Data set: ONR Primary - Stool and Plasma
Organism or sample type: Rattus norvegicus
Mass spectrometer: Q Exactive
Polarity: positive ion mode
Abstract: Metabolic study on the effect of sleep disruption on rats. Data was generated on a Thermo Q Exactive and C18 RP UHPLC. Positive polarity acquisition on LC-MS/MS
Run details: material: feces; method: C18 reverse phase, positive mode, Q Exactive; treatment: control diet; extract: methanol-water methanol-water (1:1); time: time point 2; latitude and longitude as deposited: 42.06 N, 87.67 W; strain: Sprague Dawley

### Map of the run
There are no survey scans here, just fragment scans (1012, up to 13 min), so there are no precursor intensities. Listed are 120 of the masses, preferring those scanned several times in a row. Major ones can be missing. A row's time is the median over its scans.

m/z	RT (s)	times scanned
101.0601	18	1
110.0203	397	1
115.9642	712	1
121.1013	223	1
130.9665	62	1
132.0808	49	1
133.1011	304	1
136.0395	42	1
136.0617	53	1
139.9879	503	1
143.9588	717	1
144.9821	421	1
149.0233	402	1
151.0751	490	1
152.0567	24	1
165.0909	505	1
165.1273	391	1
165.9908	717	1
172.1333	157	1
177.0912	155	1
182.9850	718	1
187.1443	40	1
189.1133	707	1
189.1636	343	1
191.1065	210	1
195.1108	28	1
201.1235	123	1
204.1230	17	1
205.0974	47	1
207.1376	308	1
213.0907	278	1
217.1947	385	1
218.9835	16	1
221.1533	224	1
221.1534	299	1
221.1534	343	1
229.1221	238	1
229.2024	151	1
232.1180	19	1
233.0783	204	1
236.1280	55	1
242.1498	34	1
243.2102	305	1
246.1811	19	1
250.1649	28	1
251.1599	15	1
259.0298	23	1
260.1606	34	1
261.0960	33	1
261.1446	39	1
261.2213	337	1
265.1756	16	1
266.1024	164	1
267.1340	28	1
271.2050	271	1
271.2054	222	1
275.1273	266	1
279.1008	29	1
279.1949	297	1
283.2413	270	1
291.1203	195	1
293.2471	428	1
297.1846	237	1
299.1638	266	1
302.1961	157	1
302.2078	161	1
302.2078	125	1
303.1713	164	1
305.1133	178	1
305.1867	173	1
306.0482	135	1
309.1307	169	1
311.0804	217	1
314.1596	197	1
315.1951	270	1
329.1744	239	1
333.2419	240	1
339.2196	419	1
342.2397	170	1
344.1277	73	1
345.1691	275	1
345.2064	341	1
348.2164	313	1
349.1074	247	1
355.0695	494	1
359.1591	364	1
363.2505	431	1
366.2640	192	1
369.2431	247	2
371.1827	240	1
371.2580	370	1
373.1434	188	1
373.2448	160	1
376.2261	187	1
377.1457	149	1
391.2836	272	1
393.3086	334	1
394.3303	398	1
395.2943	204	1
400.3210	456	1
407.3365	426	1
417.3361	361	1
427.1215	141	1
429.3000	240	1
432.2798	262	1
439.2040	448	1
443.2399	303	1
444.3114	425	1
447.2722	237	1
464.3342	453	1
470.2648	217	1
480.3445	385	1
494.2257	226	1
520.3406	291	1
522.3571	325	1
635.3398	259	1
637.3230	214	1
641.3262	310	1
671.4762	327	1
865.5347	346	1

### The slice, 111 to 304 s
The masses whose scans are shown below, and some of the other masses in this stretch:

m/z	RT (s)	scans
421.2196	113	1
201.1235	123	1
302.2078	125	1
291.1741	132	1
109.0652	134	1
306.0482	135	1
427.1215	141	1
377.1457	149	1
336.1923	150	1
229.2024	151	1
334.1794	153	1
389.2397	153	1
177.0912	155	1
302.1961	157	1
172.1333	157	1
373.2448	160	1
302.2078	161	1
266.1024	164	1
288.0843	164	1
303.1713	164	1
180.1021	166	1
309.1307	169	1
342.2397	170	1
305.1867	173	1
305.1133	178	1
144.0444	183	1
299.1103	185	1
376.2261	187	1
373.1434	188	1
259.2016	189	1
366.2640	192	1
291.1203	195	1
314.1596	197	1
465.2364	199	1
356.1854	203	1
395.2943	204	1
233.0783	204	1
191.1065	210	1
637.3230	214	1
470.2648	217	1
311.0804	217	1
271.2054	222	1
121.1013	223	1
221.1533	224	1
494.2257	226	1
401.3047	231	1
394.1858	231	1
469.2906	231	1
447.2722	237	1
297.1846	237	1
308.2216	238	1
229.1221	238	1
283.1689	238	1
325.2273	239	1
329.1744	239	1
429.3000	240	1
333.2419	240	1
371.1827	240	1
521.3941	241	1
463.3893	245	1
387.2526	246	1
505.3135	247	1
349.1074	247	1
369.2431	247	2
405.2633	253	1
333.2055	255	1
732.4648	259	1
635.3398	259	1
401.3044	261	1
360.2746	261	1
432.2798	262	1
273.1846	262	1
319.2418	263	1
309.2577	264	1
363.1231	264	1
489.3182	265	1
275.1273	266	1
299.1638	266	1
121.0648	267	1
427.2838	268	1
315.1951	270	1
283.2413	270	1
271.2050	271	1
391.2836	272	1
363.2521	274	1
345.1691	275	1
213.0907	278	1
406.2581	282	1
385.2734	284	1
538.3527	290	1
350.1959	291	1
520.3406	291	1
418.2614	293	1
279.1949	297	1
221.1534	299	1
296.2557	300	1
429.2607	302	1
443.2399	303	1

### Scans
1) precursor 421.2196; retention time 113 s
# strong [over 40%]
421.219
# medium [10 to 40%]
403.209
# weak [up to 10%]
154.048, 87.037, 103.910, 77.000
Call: Composition C21H34NaO7+; not identified further. (p = 0.95).
Peaks:
- 77.000 C3H2NaO+
- 403.209 C21H32NaO6+ loss of H2O
- 421.219 C21H34NaO7+ (precursor)

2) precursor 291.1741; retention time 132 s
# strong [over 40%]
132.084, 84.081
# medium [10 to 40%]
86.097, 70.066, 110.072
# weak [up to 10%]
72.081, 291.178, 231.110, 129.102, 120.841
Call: Ion C13H27N2O3S+, likely [M+H]+ of C13H26N2O3S; structure open. (p = 0.92). Class: Carboxylic acids and derivatives.
Peaks:
- 70.066 C4H8N+
- 72.081 C4H10N+
- 84.081 C5H10N+
- 86.097 C5H12N+
- 129.102 C6H13N2O+
- 132.084 C6H14NS+

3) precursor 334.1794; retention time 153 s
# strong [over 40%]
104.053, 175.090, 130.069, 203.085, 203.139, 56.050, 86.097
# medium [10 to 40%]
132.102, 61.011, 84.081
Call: Ion C14H28N3O4S+, likely [M+H]+ of C14H27N3O4S; structure open. (p = 0.98).
Possible structures for C14H27N3O4S [M+H]+ (probability):
- Met-Ala-Leu, CSCCC(N)C(=O)NC(C)C(=O)NC(CC(C)C)C(=O)O, p=20%
- Met-Ala-Ile, CCC(C)C(NC(=O)C(C)NC(=O)C(N)CCSC)C(=O)O, p=3%
- not listed, p=77%
Peaks:
- 56.050 C3H6N+
- 61.011 C2H5S+
- 84.081 C5H10N+
- 86.097 C5H12N+
- 104.053 C4H10NS+
- 130.069 C6H12NS+
- 132.102 C6H14NO2+
- 175.090 C7H15N2OS+
- 203.085 C8H15N2O2S+
- 203.139 C9H19N2O3+

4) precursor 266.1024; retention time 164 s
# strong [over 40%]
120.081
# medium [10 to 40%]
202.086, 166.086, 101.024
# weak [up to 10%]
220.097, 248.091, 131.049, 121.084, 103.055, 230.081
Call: Likely N-succinyl-phenylalanine, O=C(O)CCC(=O)NC(Cc1ccccc1)C(=O)O (C13H15NO5, [M+H]+). (p = 0.74).
Possible structures for C13H15NO5 [M+H]+ (probability):
- N-succinyl-phenylalanine, O=C(O)CCC(=O)NC(Cc1ccccc1)C(=O)O, p=74%
- not listed, p=26%
Peaks:
- 101.024 C4H5O3+ (piece *C(=O)CCC(=O)O)
- 120.081 C8H10N+ phenylalanine immonium
- 131.049 C9H7O+
- 166.086 C9H12NO2+ (piece *NC(Cc1ccccc1)C(=O)O)
- 202.086 C12H12NO2+ loss of CH2O2 + H2O
- 220.097 C12H14NO3+ loss of CH2O2
- 248.091 C13H14NO4+ loss of H2O

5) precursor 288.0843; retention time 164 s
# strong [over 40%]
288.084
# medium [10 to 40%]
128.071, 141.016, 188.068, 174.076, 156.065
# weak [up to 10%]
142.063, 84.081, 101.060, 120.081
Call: Elutes with scan 4, and the two masses fit one molecule, C13H15NO5, as [M+H]+ there and [M+Na]+ here. That would make the ion C13H15NNaO5+.
Peaks:
- 84.081 C5H10N+
- 101.060 C5H9O2+
- 120.081 C8H10N+
- 128.071 C6H10NO2+
- 141.016 C4H6NaO4+
- 142.063 C8H9NNa+
- 156.065 C7H10NO3+
- 174.076 C7H12NO4+
- 188.068 C9H11NNaO2+
- 288.084 C13H15NNaO5+ (precursor)

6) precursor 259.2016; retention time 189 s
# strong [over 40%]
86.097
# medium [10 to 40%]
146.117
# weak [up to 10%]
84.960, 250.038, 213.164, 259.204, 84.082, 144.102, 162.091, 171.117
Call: Ion C13H27N2O3+, likely [M+H]+ of C13H26N2O3; structure open. (p = 0.96).
Possible structures for C13H26N2O3 [M+H]+ (probability):
- Leu-leu-ome, COC(=O)C(CC(C)C)NC(=O)C(N)CC(C)C, p=10%
- not listed, p=90%
Peaks:
- 84.082 C5H10N+
- 86.097 C5H12N+
- 144.102 C7H14NO2+
- 146.117 C7H16NO2+
- 259.204 C13H27N2O3+ (precursor)

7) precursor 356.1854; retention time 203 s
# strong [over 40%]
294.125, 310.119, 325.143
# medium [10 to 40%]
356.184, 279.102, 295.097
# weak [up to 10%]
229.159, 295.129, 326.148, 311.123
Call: Level 2: Glaucine | C21H25NO4 | [M+H]+ | COc1cc2c(cc1OC)-c1c(OC)c(OC)cc3c1C(C2)N(C)CC3.
Peaks:
- 279.102 C18H15O3+
- 294.125 C19H18O3+•
- 310.119 C19H18O4+•
- 325.143 C20H21O4+ loss of CH5N
- 356.184 C21H26NO4+ (precursor)

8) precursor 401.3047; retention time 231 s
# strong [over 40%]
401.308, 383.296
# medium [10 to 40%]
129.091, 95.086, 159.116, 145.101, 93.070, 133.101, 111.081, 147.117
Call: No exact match. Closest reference: Muricholic acid, CC(CCC(=O)O)C1CCC2C3C(O)C(O)C4CC(O)CCC4(C)C3CCC12C ([M+H-2H2O]+ 373.2737), shifted by +28.0313 (+C2H4). (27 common, 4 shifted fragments) Ion formula C26H41O3+. The link is tentative.
Peaks:
- 93.070 C7H9+
- 95.086 C7H11+
- 129.091 C7H13O2+
- 133.101 C10H13+
- 145.101 C11H13+
- 147.117 C11H15+
- 159.116 C12H15+
- 383.296 C26H39O2+ loss of H2O
- 401.308 C26H41O3+ (precursor)

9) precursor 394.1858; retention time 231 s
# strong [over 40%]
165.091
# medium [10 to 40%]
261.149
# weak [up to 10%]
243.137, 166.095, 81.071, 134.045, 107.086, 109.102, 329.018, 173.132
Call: Composition C20H28NO7+; not identified further. (p = 0.99).
Peaks:
- 81.071 C6H9+
- 107.086 C8H11+
- 134.045 C4H8NO4+
- 165.091 C10H13O2+
- 261.149 C16H21O3+

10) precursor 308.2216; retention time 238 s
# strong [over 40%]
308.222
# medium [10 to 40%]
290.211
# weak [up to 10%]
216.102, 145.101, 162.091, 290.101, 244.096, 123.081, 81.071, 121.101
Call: Composition C18H30NO3+; not identified further. (p = 0.99).
Peaks:
- 81.071 C6H9+
- 121.101 C9H13+
- 123.081 C8H11O+
- 145.101 C11H13+
- 162.091 C10H12NO+
- 290.211 C18H28NO2+ loss of H2O
- 308.222 C18H30NO3+ (precursor)

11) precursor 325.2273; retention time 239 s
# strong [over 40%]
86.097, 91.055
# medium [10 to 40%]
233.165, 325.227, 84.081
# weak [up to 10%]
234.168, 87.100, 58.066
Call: Putatively Denatonium (C21H29N2O, [M]+): CC[N+](CC)(CC(=O)Nc1c(C)cccc1C)Cc1ccccc1.
Peaks:
- 58.066 C3H8N+
- 84.081 C5H10N+
- 86.097 C5H12N+
- 91.055 C7H7+ benzyl/tropylium
- 233.165 C14H21N2O+ loss of C7H8
- 325.227 C21H29N2O+ (precursor)

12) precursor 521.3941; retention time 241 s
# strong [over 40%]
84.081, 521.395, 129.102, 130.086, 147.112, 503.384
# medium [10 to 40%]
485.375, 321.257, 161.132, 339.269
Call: Ion C30H53N2O5+, likely [M+H]+ of C30H52N2O5; structure open. (p = 0.96).
Peaks:
- 84.081 C5H10N+
- 129.102 C6H13N2O+
- 130.086 C6H12NO2+
- 147.112 C6H15N2O2+
- 161.132 C12H17+
- 485.375 C30H49N2O3+ loss of 2 H2O
- 503.384 C30H51N2O4+ loss of H2O
- 521.395 C30H53N2O5+ (precursor)

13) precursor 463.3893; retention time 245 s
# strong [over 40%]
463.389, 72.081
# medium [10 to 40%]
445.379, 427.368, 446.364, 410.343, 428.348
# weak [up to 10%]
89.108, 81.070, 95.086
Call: Ion C28H51N2O3+, likely [M+H]+ of C28H50N2O3; structure open. (p = 0.95). Class: Steroids and steroid derivatives.
Possible structures for C28H50N2O3 [M+H]+ (probability):
- CC(CCC(=O)NCCCCN)C1CCC2C3CC(O)C4CC(O)CCC4(C)C3CCC12C (in silico), p=18%
- CCC1C(O)C2C3CCC(C(C)CCC(=O)NCCN)C3(C)CCC2C2(C)CCC(O)CC12, p=6%
- not listed, p=76%
Peaks:
- 72.081 C4H10N+
- 81.070 C6H9+
- 89.108 C4H13N2+
- 95.086 C7H11+
- 410.343 C28H44NO+ loss of 2 H2O + NH3
- 427.368 C28H47N2O+ loss of 2 H2O
- 445.379 C28H49N2O2+ loss of H2O
- 446.364 C28H48NO3+ loss of NH3
- 463.389 C28H51N2O3+ (precursor)

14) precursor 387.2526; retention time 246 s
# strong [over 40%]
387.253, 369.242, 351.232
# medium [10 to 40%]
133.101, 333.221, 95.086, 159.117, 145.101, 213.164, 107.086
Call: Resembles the [M+H-H2O]+ spectrum of cholic acid (CC(CCC(=O)O)C1CCC2C3C(O)CC4CC(O)CCC4(C)C3CC(O)C12C, m/z 391.2843); the precursor differs by -H4. 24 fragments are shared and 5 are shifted. Ion formula C24H35O4+. Treat the relationship as a lead only.
Peaks:
- 95.086 C7H11+
- 107.086 C8H11+
- 133.101 C10H13+
- 145.101 C11H13+
- 159.117 C12H15+
- 213.164 C16H21+
- 333.221 C24H29O+ loss of 3 H2O
- 351.232 C24H31O2+ loss of 2 H2O
- 369.242 C24H33O3+ loss of H2O
- 387.253 C24H35O4+ (precursor)

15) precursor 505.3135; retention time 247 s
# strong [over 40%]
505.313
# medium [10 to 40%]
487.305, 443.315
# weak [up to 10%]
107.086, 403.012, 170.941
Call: Composition C27H46NaO7+; not identified further. (p = 0.93).
Peaks:
- 107.086 C8H11+
- 443.315 C26H44NaO4+ loss of CH2O3
- 487.305 C27H44NaO6+ loss of H2O
- 505.313 C27H46NaO7+ (precursor)

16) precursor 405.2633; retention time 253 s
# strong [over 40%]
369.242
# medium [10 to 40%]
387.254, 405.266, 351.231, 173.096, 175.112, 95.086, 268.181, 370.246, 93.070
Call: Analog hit: 3alpha,6beta,7beta,12alpha-Tetrahydroxy-5beta-cholan-24-oic Acid | CC(CCC(=O)O)C1CCC2C3C(O)C(O)C4CC(O)CCC4(C)C3CC(O)C12C | [M+H-2H2O]+ | delta +15.9949 | +O. (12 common, 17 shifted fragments) That gives C24H37O5+. The scaffold is a hypothesis.
Peaks:
- 95.086 C7H11+
- 173.096 C12H13O+
- 175.112 C12H15O+
- 351.231 C24H31O2+ loss of 3 H2O
- 369.242 C24H33O3+ loss of 2 H2O
- 387.254 C24H35O4+ loss of H2O
- 405.266 C24H37O5+ (precursor)

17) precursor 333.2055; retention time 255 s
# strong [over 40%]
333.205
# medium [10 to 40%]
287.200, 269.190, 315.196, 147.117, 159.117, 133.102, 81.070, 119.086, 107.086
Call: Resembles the [M+H-2H2O]+ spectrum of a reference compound (CC1CCC2(CO)C(C(=O)O)=CCCC2C1(C)CCC(CO)CCO, m/z 319.2268); the precursor differs by +O -H2. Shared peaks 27, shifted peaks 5. That gives C20H29O4+. The link is tentative.
Peaks:
- 81.070 C6H9+
- 107.086 C8H11+
- 119.086 C9H11+
- 133.102 C10H13+
- 147.117 C11H15+
- 159.117 C12H15+
- 269.190 C19H25O+ loss of CH2O2 + H2O
- 287.200 C19H27O2+ loss of CH2O2
- 315.196 C20H27O3+ loss of H2O
- 333.205 C20H29O4+ (precursor)

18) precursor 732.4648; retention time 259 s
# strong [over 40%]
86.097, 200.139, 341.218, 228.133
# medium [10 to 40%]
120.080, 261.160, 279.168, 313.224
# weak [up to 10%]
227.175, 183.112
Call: Ion C37H62N7O8+, likely [M+H]+ of C37H61N7O8; structure open. (p = 0.99).
Peaks:
- 86.097 C5H12N+
- 120.080 C8H10N+
- 183.112 C9H15N2O2+
- 200.139 C9H18N3O2+
- 227.175 C12H23N2O2+
- 228.133 C8H16N6O2+•
- 261.160 C15H21N2O2+
- 313.224 C15H29N4O3+

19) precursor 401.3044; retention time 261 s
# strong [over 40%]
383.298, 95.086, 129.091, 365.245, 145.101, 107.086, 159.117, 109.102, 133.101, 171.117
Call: By mass alone: 171.117 C13H15+, 159.117 C12H15+, 145.101 C11H13+, 133.101 C10H13+, 129.091 C7H13O2+, 109.102 C8H13+, 107.086 C8H11+, 95.086 C7H11+.

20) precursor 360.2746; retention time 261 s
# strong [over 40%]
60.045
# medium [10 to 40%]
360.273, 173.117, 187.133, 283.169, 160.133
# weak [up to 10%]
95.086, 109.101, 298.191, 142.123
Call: Ion C19H38NO5+, likely [M+H]+ of C19H37NO5; structure open. (p = 0.78).
Peaks:
- 60.045 C2H6NO+
- 95.086 C7H11+
- 109.101 C8H13+
- 142.123 C8H16NO+
- 160.133 C8H18NO2+
- 173.117 C9H17O3+
- 187.133 C10H19O3+
- 360.273 C19H38NO5+ (precursor)

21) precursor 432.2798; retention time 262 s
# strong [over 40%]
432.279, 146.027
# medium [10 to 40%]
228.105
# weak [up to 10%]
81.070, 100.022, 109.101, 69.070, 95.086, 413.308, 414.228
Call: Best ion formula, uncertain: C24H40NaO5+. What was isolated is the M+1 isotope of that ion.

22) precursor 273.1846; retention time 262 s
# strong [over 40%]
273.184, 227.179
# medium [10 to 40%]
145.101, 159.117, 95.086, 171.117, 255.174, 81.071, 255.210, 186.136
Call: Composition C18H25O2+; not identified further. (p = 1.00).
Possible structures for C18H24O2 [M+H]+ (probability):
- C=C1CCC2C(=CCCC)C(=O)OC2C2C(=C)CCC12, p=8%
- C=C1CCCC2(C)CC3OC(=O)C4(CC45CC5)C3CC12, p=7%
- C=C1CC23CC1CCC2C12CCCC(C)(C(=O)O1)C2C3 (in silico), p=4%
- not listed, p=81%
Peaks:
- 81.071 C6H9+
- 95.086 C7H11+
- 145.101 C11H13+
- 159.117 C12H15+
- 171.117 C13H15+
- 255.174 C18H23O+ loss of H2O
- 273.184 C18H25O2+ (precursor)

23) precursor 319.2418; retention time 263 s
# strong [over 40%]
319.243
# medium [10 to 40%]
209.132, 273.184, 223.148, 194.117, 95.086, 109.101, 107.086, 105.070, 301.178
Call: Best ion formula, uncertain: C24H31+. A better scan would help confirm this. (p = 0.75).
Peaks:
- 95.086 C7H11+
- 105.070 C8H9+
- 107.086 C8H11+
- 109.101 C8H13+
- 209.132 C16H17+
- 223.148 C17H19+ loss of C7H12
- 319.243 C24H31+ (precursor)

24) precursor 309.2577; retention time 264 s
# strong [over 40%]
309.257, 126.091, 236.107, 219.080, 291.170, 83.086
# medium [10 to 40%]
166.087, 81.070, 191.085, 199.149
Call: Best ion formula, uncertain: C23H33+. Possibly formed in the source. Some main peaks are unassigned, so the spectrum may be mixed.

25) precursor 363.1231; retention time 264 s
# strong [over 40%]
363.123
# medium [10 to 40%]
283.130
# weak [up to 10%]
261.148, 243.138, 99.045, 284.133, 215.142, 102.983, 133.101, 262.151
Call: Ion C17H24NaO5S+, likely [M+Na]+ of C17H24O5S; structure open. Another ion of the same compound would help confirm this. (p = 0.88).
Peaks:
- 99.045 C5H7O2+
- 102.983 CH4NaO2S+
- 133.101 C10H13+
- 215.142 C15H19O+
- 243.138 C16H19O2+
- 261.148 C16H21O3+
- 283.130 C16H20NaO3+ loss of CH4O2S
- 363.123 C17H24NaO5S+ (precursor)

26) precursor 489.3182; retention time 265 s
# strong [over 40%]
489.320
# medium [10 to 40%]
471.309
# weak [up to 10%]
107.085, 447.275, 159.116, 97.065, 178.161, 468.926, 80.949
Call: Best ion formula, uncertain: C27H46NaO6+. (p = 0.78).
Peaks:
- 97.065 C6H9O+
- 107.085 C8H11+
- 159.116 C12H15+
- 471.309 C27H44NaO5+ loss of H2O
- 489.320 C27H46NaO6+ (precursor)

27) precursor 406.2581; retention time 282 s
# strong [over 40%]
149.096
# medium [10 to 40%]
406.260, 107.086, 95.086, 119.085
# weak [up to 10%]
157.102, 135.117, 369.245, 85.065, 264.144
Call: Best ion formula, uncertain: C23H36NO5+. (p = 0.59).
Peaks:
- 85.065 C5H9O+
- 95.086 C7H11+
- 107.086 C8H11+
- 119.085 C9H11+
- 135.117 C10H15+
- 149.096 C10H13O+
- 157.102 C12H13+
- 406.260 C23H36NO5+ (precursor)

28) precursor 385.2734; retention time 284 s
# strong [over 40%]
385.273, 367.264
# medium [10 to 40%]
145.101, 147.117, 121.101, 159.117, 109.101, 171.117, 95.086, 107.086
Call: Composition C25H37O3+; not identified further. (p = 1.00).
Peaks:
- 95.086 C7H11+
- 107.086 C8H11+
- 109.101 C8H13+
- 121.101 C9H13+
- 145.101 C11H13+
- 147.117 C11H15+
- 159.117 C12H15+
- 171.117 C13H15+
- 367.264 C25H35O2+ loss of H2O
- 385.273 C25H37O3+ (precursor)

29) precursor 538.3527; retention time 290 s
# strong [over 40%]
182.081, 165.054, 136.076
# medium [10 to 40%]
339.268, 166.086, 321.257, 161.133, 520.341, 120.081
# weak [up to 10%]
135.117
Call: Composition C33H48NO5+; not identified further. (p = 0.99). Class: Steroids and steroid derivatives.
Peaks:
- 120.081 C8H10N+
- 135.117 C10H15+
- 136.076 C8H10NO+
- 161.133 C12H17+
- 165.054 C9H9O3+
- 166.086 C9H12NO2+
- 182.081 C9H12NO3+
- 321.257 C24H33+
- 339.268 C24H35O+
- 520.341 C33H46NO4+ loss of H2O

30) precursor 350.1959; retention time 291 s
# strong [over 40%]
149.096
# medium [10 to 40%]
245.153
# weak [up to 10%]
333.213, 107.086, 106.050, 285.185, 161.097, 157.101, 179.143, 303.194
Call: Composition C19H28NO5+; not identified further. (p = 0.97).
Peaks:
- 106.050 C3H8NO3+
- 107.086 C8H11+
- 149.096 C10H13O+
- 157.101 C12H13+
- 161.097 C11H13O+
- 179.143 C12H19O+
- 245.153 C16H21O2+

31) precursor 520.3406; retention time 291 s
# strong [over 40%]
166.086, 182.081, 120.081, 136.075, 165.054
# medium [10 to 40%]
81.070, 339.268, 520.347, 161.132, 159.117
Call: Best ion formula, uncertain: C33H46NO4+. (p = 0.75). Class: Steroids and steroid derivatives.
Peaks:
- 81.070 C6H9+
- 120.081 C8H10N+
- 136.075 C8H10NO+
- 159.117 C12H15+
- 161.132 C12H17+
- 165.054 C9H9O3+
- 166.086 C9H12NO2+
- 182.081 C9H12NO3+
- 339.268 C24H35O+
- 520.347 C33H46NO4+ (precursor)

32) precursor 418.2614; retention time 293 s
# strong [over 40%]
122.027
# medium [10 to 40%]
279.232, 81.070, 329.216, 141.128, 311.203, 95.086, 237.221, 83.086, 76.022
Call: Ion C21H40NO5S+, likely [M+H]+ of C21H39NO5S; structure open. (p = 0.94).
Peaks:
- 76.022 C2H6NS+
- 81.070 C6H9+
- 83.086 C6H11+
- 95.086 C7H11+
- 122.027 C3H8NO2S+
- 141.128 C9H17O+
- 237.221 C16H29O+
- 279.232 C18H31O2+
- 311.203 C18H31O2S+
- 329.216 C21H31NS+•

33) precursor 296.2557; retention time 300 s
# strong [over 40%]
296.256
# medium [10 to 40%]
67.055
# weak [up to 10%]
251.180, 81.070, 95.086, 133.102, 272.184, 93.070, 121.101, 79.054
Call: Composition C16H35NNaO2+; not identified further. Another ion of the same compound would help confirm this. (p = 0.91).
Peaks:
- 67.055 C5H7+
- 79.054 C6H7+
- 81.070 C6H9+
- 93.070 C7H9+
- 95.086 C7H11+
- 121.101 C9H13+
- 296.256 C16H35NNaO2+ (precursor)

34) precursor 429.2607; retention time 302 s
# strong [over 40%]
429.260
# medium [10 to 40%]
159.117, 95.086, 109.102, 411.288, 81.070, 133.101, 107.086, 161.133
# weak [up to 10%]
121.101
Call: Ion C24H38NaO5+, likely [M+Na]+ of C24H38O5; structure open. (p = 0.95). Class: Steroids and steroid derivatives.
Possible structures for C24H38O5 [M+Na]+ (probability):
- 3alpha,9alpha-Dihydroxy-11-oxo-5beta-cholan-24-oic Acid, CC(CCC(=O)O)C1CCC2C3CCC4CC(O)CCC4(C)C3(O)C(=O)CC12C, p=11%
- 3alpha,6beta,7beta-Trihydroxy-5beta-chol-22-en-24-oic Acid, CC(C=CC(=O)O)C1CCC2C3C(O)C(O)C4CC(O)CCC4(C)C3CCC12C, p=11%
- 3alpha,12beta-Dihydroxy-11-oxo-5beta-cholan-24-oic Acid, CC(CCC(=O)O)C1CCC2C3CCC4CC(O)CCC4(C)C3C(=O)C(O)C12C, p=3%
- not listed, p=75%
Peaks:
- 81.070 C6H9+
- 95.086 C7H11+
- 107.086 C8H11+
- 109.102 C8H13+
- 121.101 C9H13+
- 133.101 C10H13+
- 159.117 C12H15+
- 161.133 C12H17+
- 429.260 C24H38NaO5+ (precursor)

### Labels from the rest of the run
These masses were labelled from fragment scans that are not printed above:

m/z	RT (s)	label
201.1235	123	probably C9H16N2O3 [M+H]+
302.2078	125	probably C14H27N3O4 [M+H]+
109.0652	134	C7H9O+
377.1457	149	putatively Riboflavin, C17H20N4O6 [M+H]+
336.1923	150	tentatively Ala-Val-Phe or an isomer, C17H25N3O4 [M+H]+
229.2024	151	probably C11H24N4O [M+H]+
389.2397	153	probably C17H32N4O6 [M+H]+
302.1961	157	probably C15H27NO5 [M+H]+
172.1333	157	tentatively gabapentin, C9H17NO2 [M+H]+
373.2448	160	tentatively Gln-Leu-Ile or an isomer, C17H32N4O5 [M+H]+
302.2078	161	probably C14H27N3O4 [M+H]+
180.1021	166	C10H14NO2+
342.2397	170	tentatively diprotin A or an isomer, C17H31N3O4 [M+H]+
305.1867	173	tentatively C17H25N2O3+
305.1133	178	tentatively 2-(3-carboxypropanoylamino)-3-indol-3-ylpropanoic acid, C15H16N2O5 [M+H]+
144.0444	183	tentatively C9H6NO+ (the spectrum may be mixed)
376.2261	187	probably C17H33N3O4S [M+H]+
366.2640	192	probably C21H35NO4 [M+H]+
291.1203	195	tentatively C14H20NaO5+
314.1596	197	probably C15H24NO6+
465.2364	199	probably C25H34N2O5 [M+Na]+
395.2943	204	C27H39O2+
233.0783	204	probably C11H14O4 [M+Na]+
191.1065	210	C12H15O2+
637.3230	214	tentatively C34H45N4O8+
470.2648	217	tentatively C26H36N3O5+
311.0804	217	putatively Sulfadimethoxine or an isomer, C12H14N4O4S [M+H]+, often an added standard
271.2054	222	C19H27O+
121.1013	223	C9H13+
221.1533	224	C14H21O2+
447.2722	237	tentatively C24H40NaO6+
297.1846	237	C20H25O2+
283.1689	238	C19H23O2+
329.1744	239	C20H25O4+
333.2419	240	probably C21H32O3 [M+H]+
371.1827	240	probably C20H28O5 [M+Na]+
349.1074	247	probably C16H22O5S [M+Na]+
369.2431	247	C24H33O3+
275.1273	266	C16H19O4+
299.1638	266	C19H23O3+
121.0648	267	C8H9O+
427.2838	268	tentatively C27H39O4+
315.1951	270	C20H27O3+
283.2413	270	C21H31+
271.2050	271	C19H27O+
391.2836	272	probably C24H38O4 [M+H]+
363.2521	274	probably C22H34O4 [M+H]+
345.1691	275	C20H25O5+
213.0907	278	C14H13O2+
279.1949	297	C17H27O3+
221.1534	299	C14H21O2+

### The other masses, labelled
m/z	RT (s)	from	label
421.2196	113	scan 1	C21H34NaO7+
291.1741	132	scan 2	probably C13H26N2O3S [M+H]+
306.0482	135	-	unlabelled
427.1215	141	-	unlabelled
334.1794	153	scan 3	probably C14H27N3O4S [M+H]+
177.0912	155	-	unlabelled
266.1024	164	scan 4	likely N-succinyl-phenylalanine, C13H15NO5 [M+H]+
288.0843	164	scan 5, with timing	probably [M+Na]+ of the molecule that gives 266.1024 (likely N-succinyl-phenylalanine)
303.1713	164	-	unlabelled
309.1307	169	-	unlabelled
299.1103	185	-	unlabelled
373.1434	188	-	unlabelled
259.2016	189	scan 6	probably C13H26N2O3 [M+H]+
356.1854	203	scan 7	putatively Glaucine, C21H25NO4 [M+H]+
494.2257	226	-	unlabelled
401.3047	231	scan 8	C26H41O3+
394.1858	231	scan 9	C20H28NO7+
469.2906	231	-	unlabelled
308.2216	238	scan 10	C18H30NO3+
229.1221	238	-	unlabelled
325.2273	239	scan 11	putatively Denatonium, C21H29N2O [M]+, usually a lab contaminant
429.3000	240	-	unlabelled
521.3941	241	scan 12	probably C30H52N2O5 [M+H]+
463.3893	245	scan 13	probably C28H50N2O3 [M+H]+
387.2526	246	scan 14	C24H35O4+
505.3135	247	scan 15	C27H46NaO7+
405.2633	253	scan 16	C24H37O5+
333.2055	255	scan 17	C20H29O4+
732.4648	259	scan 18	probably C37H61N7O8 [M+H]+
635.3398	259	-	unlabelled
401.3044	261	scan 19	unlabelled
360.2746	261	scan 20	probably C19H37NO5 [M+H]+
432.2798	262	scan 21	perhaps an isotope peak of C24H40NaO5+
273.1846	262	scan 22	C18H25O2+
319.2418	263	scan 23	tentatively C24H31+
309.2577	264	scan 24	tentatively C23H33+ (the spectrum may be mixed)
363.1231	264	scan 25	probably C17H24O5S [M+Na]+
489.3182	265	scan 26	tentatively C27H46NaO6+
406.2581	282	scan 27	tentatively C23H36NO5+
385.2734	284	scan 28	C25H37O3+
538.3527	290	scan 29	C33H48NO5+
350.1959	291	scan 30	C19H28NO5+
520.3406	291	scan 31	tentatively C33H46NO4+
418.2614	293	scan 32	probably C21H39NO5S [M+H]+
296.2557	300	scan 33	probably C16H35NNaO2+
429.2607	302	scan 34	probably C24H38O5 [M+Na]+
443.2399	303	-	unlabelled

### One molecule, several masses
- At 164 s, 2 masses probably come from one molecule, likely N-succinyl-phenylalanine (C13H15NO5): 266.1024 [M+H]+ and 288.0843 [M+Na]+.